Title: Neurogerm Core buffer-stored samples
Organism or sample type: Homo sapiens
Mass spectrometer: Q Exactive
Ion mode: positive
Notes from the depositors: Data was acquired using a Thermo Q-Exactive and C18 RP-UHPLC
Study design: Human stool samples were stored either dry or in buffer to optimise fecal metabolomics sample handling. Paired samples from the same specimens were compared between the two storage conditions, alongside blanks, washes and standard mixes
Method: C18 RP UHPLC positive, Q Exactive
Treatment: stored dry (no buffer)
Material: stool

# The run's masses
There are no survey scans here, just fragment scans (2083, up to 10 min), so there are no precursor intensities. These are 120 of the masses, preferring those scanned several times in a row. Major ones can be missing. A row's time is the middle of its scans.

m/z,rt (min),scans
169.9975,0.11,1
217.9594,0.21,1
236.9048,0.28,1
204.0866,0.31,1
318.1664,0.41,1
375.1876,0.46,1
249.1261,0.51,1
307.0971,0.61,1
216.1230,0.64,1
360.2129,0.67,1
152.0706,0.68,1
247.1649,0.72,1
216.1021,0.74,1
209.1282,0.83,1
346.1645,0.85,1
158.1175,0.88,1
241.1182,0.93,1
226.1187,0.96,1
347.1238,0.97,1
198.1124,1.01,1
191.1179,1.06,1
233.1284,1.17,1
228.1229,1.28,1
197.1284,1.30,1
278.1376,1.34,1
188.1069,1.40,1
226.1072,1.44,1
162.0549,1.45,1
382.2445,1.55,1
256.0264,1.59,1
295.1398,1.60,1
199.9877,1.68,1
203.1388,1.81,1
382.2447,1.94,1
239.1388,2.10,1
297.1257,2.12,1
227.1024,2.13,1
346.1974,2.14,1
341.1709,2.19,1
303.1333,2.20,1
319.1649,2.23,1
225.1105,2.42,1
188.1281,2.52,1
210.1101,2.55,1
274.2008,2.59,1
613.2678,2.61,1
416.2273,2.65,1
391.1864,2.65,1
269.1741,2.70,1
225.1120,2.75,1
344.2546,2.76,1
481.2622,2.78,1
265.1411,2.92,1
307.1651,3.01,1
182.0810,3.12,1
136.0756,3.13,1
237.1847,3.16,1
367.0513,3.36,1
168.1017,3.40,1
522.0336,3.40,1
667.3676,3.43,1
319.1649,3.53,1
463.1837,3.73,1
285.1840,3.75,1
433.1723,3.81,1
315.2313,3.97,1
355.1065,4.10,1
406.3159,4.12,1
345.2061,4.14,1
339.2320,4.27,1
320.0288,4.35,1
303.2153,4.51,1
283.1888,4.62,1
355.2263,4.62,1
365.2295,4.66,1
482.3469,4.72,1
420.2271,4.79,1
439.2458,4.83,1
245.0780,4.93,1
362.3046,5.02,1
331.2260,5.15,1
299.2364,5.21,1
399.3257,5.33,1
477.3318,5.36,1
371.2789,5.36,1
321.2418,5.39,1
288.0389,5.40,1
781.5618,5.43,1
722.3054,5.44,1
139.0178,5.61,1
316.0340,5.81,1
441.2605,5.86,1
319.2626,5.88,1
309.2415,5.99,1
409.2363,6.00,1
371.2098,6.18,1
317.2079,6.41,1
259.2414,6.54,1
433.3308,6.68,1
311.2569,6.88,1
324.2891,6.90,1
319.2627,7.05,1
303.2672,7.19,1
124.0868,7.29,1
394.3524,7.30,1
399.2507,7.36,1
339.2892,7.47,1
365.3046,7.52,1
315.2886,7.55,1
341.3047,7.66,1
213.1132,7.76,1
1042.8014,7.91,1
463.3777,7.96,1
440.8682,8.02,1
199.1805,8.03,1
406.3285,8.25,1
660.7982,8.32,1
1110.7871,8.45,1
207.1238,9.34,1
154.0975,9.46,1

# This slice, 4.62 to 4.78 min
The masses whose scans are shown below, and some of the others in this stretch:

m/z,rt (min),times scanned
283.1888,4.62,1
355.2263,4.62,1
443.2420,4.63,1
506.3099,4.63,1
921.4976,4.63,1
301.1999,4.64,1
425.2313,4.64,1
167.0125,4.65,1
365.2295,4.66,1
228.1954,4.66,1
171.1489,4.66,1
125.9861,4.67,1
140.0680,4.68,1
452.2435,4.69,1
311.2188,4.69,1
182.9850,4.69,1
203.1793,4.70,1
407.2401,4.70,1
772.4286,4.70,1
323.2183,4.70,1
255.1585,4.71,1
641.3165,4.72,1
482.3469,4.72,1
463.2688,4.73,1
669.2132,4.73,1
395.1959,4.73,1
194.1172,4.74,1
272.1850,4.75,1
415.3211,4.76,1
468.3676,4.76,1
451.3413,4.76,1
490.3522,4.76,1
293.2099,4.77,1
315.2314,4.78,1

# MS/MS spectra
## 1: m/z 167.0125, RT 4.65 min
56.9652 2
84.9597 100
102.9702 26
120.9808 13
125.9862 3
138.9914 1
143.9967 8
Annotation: Reads as inorganic or metal-containing ion. (p = 0.80)

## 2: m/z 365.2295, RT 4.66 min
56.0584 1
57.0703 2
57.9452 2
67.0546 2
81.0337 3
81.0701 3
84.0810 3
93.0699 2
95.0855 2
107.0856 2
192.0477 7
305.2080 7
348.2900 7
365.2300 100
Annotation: Mass differences fit C2H4O2 to 305.2080. Small ions: 107.0856 C8H11+, 95.0855 C7H11+, 93.0699 C7H9+, 84.0810 C5H10N+, 81.0701 C6H9+, 81.0337 C5H5O+, 67.0546 C5H7+, 57.0703 C4H9+. Formula: undetermined. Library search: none.

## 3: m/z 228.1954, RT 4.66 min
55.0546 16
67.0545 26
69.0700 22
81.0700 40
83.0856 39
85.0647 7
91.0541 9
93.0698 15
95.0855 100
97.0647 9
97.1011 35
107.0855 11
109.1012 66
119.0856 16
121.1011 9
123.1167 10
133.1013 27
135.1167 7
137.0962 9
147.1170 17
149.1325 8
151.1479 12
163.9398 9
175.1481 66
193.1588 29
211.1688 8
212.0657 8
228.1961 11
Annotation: The ion is C13H26NO2+. (p = 1.00). Likely class: Fatty Acyls.
Peak assignments: 55.0546 C4H7+; 67.0545 C5H7+; 69.0700 C5H9+; 81.0700 C6H9+; 83.0856 C6H11+; 85.0647 C5H9O+; 91.0541 C7H7+; 93.0698 C7H9+; 95.0855 C7H11+; 97.0647 C6H9O+; 97.1011 C7H13+; 107.0855 C8H11+; 109.1012 C8H13+; 119.0856 C9H11+; 121.1011 C9H13+; 123.1167 C9H15+; 133.1013 C10H13+; 135.1167 C10H15+; 147.1170 C11H15+; 149.1325 C11H17+; 151.1479 C11H19+ (loss of C2H7NO2); 175.1481 C13H19+ (loss of 2 H2O + NH3); 193.1588 C13H21O+ (loss of H2O + NH3); 211.1688 C13H23O2+ (loss of NH3); 228.1961 precursor

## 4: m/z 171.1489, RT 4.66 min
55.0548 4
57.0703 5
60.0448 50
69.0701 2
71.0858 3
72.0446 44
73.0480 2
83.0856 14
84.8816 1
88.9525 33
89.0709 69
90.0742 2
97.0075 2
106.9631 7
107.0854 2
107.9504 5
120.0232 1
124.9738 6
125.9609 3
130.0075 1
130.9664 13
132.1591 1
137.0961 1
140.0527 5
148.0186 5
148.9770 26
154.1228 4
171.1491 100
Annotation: [M+H]+ of C9H18N2O, probably 3-Cyclohexyl-1,1-dimethylurea, CN(C)C(=O)NC1CCCCC1. (p = 0.71).
Peak assignments: 55.0548 C4H7+; 57.0703 C4H9+; 60.0448 C2H6NO+; 71.0858 C5H11+; 72.0446 C3H6NO+ (loss of C6H13N); 83.0856 C6H11+ from *C1CCCCC1; 89.0709 C3H9N2O+ (loss of C6H10); 154.1228 C9H16NO+ (loss of NH3); 171.1491 precursor
Ranked candidates for C9H18N2O [M+H]+: 3-Cyclohexyl-1,1-dimethylurea, CN(C)C(=O)NC1CCCCC1, p=71%; not listed, p=29%

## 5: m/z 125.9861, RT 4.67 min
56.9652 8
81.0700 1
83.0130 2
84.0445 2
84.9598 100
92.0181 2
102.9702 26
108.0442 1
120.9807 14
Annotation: Likely calcium adduct ion: CaC3H4NO2+. (p = 0.65)

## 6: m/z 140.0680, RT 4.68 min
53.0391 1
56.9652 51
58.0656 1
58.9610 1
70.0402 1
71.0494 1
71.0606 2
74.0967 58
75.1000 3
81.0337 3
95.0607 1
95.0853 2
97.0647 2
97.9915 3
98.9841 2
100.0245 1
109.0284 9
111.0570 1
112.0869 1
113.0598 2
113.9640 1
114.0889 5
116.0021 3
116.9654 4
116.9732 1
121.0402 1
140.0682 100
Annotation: Formula: undetermined. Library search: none.

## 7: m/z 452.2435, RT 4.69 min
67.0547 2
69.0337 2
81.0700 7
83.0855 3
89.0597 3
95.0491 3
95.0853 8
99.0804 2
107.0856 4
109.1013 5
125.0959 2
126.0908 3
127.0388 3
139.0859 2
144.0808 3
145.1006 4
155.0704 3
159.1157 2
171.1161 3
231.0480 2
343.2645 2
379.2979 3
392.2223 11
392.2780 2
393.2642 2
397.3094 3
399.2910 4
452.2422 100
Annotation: Mass differences fit C2H4O2 to 392.2223. Small ions: 171.1161 C13H15+, 155.0704 C8H11O3+, 145.1006 C11H13+, 144.0808 C10H10N+, 109.1013 C8H13+, 107.0856 C8H11+, 99.0804 C6H11O+, 95.0853 C7H11+, 95.0491 C6H7O+, 89.0597 C4H9O2+, 83.0855 C6H11+, 81.0700 C6H9+, 69.0337 C4H5O+, 67.0547 C5H7+. Ranked ion formulas (unconfirmed): C27H34NO5+, score 0.40. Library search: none.

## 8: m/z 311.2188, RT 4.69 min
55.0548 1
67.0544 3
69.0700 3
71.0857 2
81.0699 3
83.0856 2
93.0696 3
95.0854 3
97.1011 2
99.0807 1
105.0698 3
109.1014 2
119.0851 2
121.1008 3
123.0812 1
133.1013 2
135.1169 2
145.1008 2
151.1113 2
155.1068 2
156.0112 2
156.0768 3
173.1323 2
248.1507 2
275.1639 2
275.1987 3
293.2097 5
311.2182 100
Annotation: Mass differences fit H2O to 293.2097, 2 H2O to 275.1987. Ranked ion formulas (unconfirmed): C14H27N6O2+, score 0.83; C16H32NaO4+, score 0.16. Top candidate: [M+H]+ of C14H26N6O2. Under C14H27N6O2+: fragment formulas: 293.2097 C14H25N6O+, 275.1987 C14H23N6+, 248.1507 C12H18N5O+, 156.0768 C6H10N3O2+, 155.1068 C9H15O2+, 151.1113 C10H15O+, 135.1169 C10H15+, 133.1013 C10H13+, 123.0812 C8H11O+, 121.1008 C9H13+, 119.0851 C9H11+, 109.1014 C8H13+, 105.0698 C8H9+, 99.0807 C6H11O+, 97.1011 C7H13+, 95.0854 C7H11+, 93.0696 C7H9+, 83.0856 C6H11+, 81.0699 C6H9+, 71.0857 C5H11+, 69.0700 C5H9+, 67.0544 C5H7+, 55.0548 C4H7+. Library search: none.

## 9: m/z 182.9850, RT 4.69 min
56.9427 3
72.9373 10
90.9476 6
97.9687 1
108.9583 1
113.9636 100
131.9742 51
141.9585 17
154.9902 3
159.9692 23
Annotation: Reads as inorganic or metal-containing ion. (p = 0.80)

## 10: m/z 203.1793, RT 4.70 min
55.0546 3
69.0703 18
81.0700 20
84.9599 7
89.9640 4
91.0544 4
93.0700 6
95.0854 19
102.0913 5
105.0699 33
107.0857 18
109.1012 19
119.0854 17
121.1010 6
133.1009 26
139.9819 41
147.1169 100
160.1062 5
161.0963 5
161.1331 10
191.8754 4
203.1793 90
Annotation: The ion is C15H23+. (p = 1.00).
Peak assignments: 69.0703 C5H9+; 81.0700 C6H9+; 91.0544 C7H7+; 93.0700 C7H9+; 95.0854 C7H11+; 105.0699 C8H9+ (loss of C7H14); 107.0857 C8H11+ (loss of C7H12); 109.1012 C8H13+ (loss of C7H10); 119.0854 C9H11+ (loss of C6H12); 121.1010 C9H13+ (loss of C6H10); 133.1009 C10H13+ (loss of C5H10); 147.1169 C11H15+ (loss of C4H8); 161.1331 C12H17+ (loss of C3H6); 203.1793 precursor

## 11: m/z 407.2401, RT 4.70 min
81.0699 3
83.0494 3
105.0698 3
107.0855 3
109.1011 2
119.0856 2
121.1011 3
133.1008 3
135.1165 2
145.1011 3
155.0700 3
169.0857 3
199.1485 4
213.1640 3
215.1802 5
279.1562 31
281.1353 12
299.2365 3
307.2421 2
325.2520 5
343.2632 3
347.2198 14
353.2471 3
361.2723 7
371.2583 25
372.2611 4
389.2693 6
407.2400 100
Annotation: Ion C21H36NaO6+, likely [M+Na]+ of C21H36O6; structure open. (p = 0.88).
Peak assignments: 81.0699 C6H9+; 83.0494 C5H7O+; 105.0698 C8H9+; 107.0855 C8H11+; 109.1011 C8H13+; 119.0856 C9H11+; 121.1011 C9H13+; 133.1008 C10H13+; 135.1165 C10H15+; 145.1011 C11H13+; 155.0700 C8H11O3+; 169.0857 C9H13O3+; 199.1485 C15H19+; 213.1640 C16H21+; 215.1802 C16H23+; 279.1562 C14H24NaO4+; 281.1353 C13H22NaO5+; 347.2198 C19H32NaO4+ (loss of C2H4O2); 407.2400 precursor

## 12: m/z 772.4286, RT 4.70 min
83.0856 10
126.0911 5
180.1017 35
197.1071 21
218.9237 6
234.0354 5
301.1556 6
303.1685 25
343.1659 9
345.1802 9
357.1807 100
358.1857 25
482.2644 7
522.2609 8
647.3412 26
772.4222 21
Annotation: Tentative composition C43H58N5O8+. (p = 0.50).
Peak assignments: 83.0856 C6H11+; 126.0911 C7H12NO+; 180.1017 C10H14NO2+; 197.1071 C13H13N2+; 234.0354 C6H8N3O7+; 301.1556 C17H21N2O3+; 343.1659 C19H23N2O4+; 345.1802 C19H25N2O4+; 357.1807 C20H25N2O4+; 482.2644 C27H36N3O5+; 522.2609 C29H36N3O6+; 647.3412 C36H47N4O7+; 772.4222 precursor

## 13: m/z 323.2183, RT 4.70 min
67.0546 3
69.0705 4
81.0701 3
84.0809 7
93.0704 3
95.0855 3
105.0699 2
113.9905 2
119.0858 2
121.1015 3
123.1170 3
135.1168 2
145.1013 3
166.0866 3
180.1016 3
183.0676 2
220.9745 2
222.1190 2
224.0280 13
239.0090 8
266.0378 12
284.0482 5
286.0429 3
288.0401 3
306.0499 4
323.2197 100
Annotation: Small ions: 123.1170 C9H15+, 121.1015 C9H13+, 119.0858 C9H11+, 105.0699 C8H9+, 95.0855 C7H11+, 93.0704 C7H9+, 84.0809 C5H10N+, 81.0701 C6H9+, 69.0705 C5H9+, 67.0546 C5H7+. Formula: undetermined. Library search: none.

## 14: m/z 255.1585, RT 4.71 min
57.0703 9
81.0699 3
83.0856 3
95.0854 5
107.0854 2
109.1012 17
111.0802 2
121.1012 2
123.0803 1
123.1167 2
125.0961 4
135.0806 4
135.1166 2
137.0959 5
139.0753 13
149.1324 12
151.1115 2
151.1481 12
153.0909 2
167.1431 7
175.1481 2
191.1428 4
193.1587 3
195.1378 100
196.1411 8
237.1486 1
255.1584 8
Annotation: Ion C14H23O4+, likely [M+H]+ of C14H22O4; structure open. (p = 0.91).
Peak assignments: 57.0703 C4H9+; 95.0854 C7H11+; 109.1012 C8H13+; 125.0961 C8H13O+; 137.0959 C9H13O+; 139.0753 C8H11O2+; 149.1324 C11H17+; 151.1481 C11H19+; 167.1431 C11H19O+ (loss of C3H4O3); 191.1428 C13H19O+ (loss of CH2O2 + H2O); 195.1378 C12H19O2+ (loss of C2H4O2); 255.1584 precursor

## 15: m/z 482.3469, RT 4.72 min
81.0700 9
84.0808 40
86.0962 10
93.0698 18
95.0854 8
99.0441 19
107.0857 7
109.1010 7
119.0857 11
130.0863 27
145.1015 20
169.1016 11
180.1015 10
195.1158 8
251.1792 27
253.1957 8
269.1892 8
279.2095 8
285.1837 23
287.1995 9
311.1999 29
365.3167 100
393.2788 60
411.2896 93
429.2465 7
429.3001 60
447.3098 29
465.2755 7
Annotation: The ion is C27H48NO6+. (p = 0.97). Likely class: Steroids and steroid derivatives. A better scan would help confirm this.
Peak assignments: 81.0700 C6H9+; 93.0698 C7H9+; 95.0854 C7H11+; 99.0441 C5H7O2+; 107.0857 C8H11+; 109.1010 C8H13+; 119.0857 C9H11+; 145.1015 C11H13+; 169.1016 C13H13+; 180.1015 C10H14NO2+; 195.1158 C15H15+; 251.1792 C19H23+; 253.1957 C19H25+; 393.2788 C27H37O2+; 411.2896 C27H39O3+; 429.3001 C27H41O4+ (loss of 2 H2O + NH3); 447.3098 C27H43O5+ (loss of H2O + NH3)

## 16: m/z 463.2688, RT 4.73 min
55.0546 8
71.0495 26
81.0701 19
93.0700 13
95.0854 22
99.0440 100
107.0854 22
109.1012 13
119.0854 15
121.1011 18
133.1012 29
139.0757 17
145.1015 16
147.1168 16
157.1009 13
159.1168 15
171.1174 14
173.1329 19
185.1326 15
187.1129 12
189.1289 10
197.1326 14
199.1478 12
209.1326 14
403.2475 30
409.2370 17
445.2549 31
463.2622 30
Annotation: The ion is C26H39O7+. (p = 1.00).
Peak assignments: 55.0546 C4H7+; 71.0495 C4H7O+; 81.0701 C6H9+; 93.0700 C7H9+; 95.0854 C7H11+; 99.0440 C5H7O2+; 107.0854 C8H11+; 109.1012 C8H13+; 119.0854 C9H11+; 121.1011 C9H13+; 133.1012 C10H13+; 139.0757 C8H11O2+; 145.1015 C11H13+; 147.1168 C11H15+; 157.1009 C12H13+; 159.1168 C12H15+; 171.1174 C13H15+; 173.1329 C13H17+; 185.1326 C14H17+; 197.1326 C15H17+; 199.1478 C15H19+; 209.1326 C16H17+; 403.2475 C24H35O5+ (loss of C2H4O2); 409.2370 C26H33O4+ (loss of 3 H2O)

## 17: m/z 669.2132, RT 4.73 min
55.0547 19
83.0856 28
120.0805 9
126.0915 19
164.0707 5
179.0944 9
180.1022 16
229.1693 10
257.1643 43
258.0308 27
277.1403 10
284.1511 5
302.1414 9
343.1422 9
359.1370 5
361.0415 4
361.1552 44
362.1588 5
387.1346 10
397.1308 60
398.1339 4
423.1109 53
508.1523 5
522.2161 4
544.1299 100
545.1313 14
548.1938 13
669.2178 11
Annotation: Small ions: 126.0915 C7H12NO+, 120.0805 C8H10N+, 83.0856 C6H11+, 55.0547 C4H7+. Ranked ion formulas (unconfirmed): C40H34N2O6P+, score 0.11. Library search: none.

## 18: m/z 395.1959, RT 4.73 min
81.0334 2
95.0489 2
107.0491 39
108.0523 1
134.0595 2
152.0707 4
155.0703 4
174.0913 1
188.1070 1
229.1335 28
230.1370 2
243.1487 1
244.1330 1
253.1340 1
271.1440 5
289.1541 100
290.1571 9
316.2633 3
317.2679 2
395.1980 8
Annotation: Ion C23H27N2O4+, likely [M+H]+ of C23H26N2O4; structure open. (p = 0.98).
Peak assignments: 107.0491 C7H7O+; 152.0707 C8H10NO2+; 229.1335 C14H17N2O+; 271.1440 C16H19N2O2+; 289.1541 C16H21N2O3+; 395.1980 precursor

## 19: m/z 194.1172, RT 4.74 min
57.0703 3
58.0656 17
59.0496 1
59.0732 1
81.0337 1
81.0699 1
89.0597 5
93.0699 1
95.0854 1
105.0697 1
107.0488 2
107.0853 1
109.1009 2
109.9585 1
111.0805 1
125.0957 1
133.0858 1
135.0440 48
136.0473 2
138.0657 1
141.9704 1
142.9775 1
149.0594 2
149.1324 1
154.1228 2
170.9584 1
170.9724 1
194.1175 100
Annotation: [M]+ of C11H16NO2; best candidate, uncertain: (4-carboxyphenyl)methyl-trimethylazanium, C[N+](C)(C)Cc1ccc(C(=O)O)cc1. (p = 0.55).
Peak assignments: 57.0703 C4H9+; 58.0656 C3H8N+; 107.0488 C7H7O+ (loss of C4H9NO); 109.1009 C8H13+ (loss of C3H3NO2); 135.0440 C8H7O2+ (loss of C3H9N); 194.1175 precursor
Ranked candidates for C11H16NO2 [M]+: (4-carboxyphenyl)methyl-trimethylazanium, C[N+](C)(C)Cc1ccc(C(=O)O)cc1, p=55%; (3-carboxyphenyl)methyl-trimethylazanium, C[N+](C)(C)Cc1cccc(C(=O)O)c1, p=6%; not listed, p=39%

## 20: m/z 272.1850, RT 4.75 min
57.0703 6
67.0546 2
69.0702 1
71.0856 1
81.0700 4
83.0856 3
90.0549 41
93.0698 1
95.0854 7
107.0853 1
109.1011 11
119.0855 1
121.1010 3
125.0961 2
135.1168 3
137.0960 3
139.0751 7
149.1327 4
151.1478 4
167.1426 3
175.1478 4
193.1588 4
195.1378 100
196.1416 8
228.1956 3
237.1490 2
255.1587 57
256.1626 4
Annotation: Appears at about the same time as scan 14, and the two masses fit one molecule, C14H22O4, as [M+H]+ there and [M+NH4]+ here. So this ion is probably C14H26NO4+.
Peak assignments: 57.0703 C4H9+; 81.0700 C6H9+; 95.0854 C7H11+; 109.1011 C8H13+; 139.0751 C8H11O2+; 151.1478 C11H19+; 175.1478 C13H19+; 195.1378 C12H19O2+ (loss of C2H7NO2); 255.1587 C14H23O4+ (loss of NH3)

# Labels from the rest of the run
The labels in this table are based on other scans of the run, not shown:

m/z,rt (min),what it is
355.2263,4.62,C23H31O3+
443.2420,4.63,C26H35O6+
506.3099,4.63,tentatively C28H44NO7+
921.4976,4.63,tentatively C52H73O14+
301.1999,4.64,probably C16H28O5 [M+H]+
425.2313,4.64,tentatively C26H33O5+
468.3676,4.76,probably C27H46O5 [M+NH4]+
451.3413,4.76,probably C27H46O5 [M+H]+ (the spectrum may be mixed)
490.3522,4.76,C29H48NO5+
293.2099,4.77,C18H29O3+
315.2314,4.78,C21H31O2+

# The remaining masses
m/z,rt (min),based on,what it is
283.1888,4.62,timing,probably [M+H-H2O]+ of the molecule that gives 301.1999 (C16H28O5)
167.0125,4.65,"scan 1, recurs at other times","probably an inorganic or metal-containing ion (perhaps background, or a peak's tail)"
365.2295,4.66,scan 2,unknown
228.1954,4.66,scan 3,C13H26NO2+
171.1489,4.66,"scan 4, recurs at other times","likely 3-Cyclohexyl-1,1-dimethylurea, C9H18N2O [M+H]+ (perhaps background, or a peak's tail)"
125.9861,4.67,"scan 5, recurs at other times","probably a calcium adduct ion (perhaps background, or a peak's tail)"
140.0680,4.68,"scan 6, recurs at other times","unknown (perhaps background, or a peak's tail)"
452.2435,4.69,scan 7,unknown
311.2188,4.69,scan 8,unknown
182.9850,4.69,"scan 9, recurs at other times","probably an inorganic or metal-containing ion (perhaps background, or a peak's tail)"
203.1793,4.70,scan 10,C15H23+
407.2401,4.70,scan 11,probably C21H36O6 [M+Na]+
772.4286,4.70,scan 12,tentatively C43H58N5O8+
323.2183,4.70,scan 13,unknown
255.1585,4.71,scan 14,probably C14H22O4 [M+H]+
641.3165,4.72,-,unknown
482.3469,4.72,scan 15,probably C27H48NO6+
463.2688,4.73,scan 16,C26H39O7+
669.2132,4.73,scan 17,unknown
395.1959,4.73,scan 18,probably C23H26N2O4 [M+H]+
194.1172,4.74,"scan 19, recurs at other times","tentatively (4-carboxyphenyl)methyl-trimethylazanium, C11H16NO2 [M]+, usually a lab contaminant (perhaps background, or a peak's tail)"
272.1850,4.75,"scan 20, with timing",probably [M+NH4]+ of the molecule that gives 255.1585 (C14H22O4)
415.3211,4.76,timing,probably [M+H-2H2O]+ of the molecule that gives 451.3413 (C27H46O5)

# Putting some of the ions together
- At 4.64 min, 2 masses probably come from one molecule, C16H28O5: 301.1999 [M+H]+ and 283.1888 [M+H-H2O]+.
- At 4.71 min, 2 masses probably come from one molecule, C14H22O4: 255.1585 [M+H]+ and 272.1850 [M+NH4]+.
- At 4.76 min, 2 masses probably come from one molecule, C27H46O5: 451.3413 [M+H]+ and 415.3211 [M+H-2H2O]+.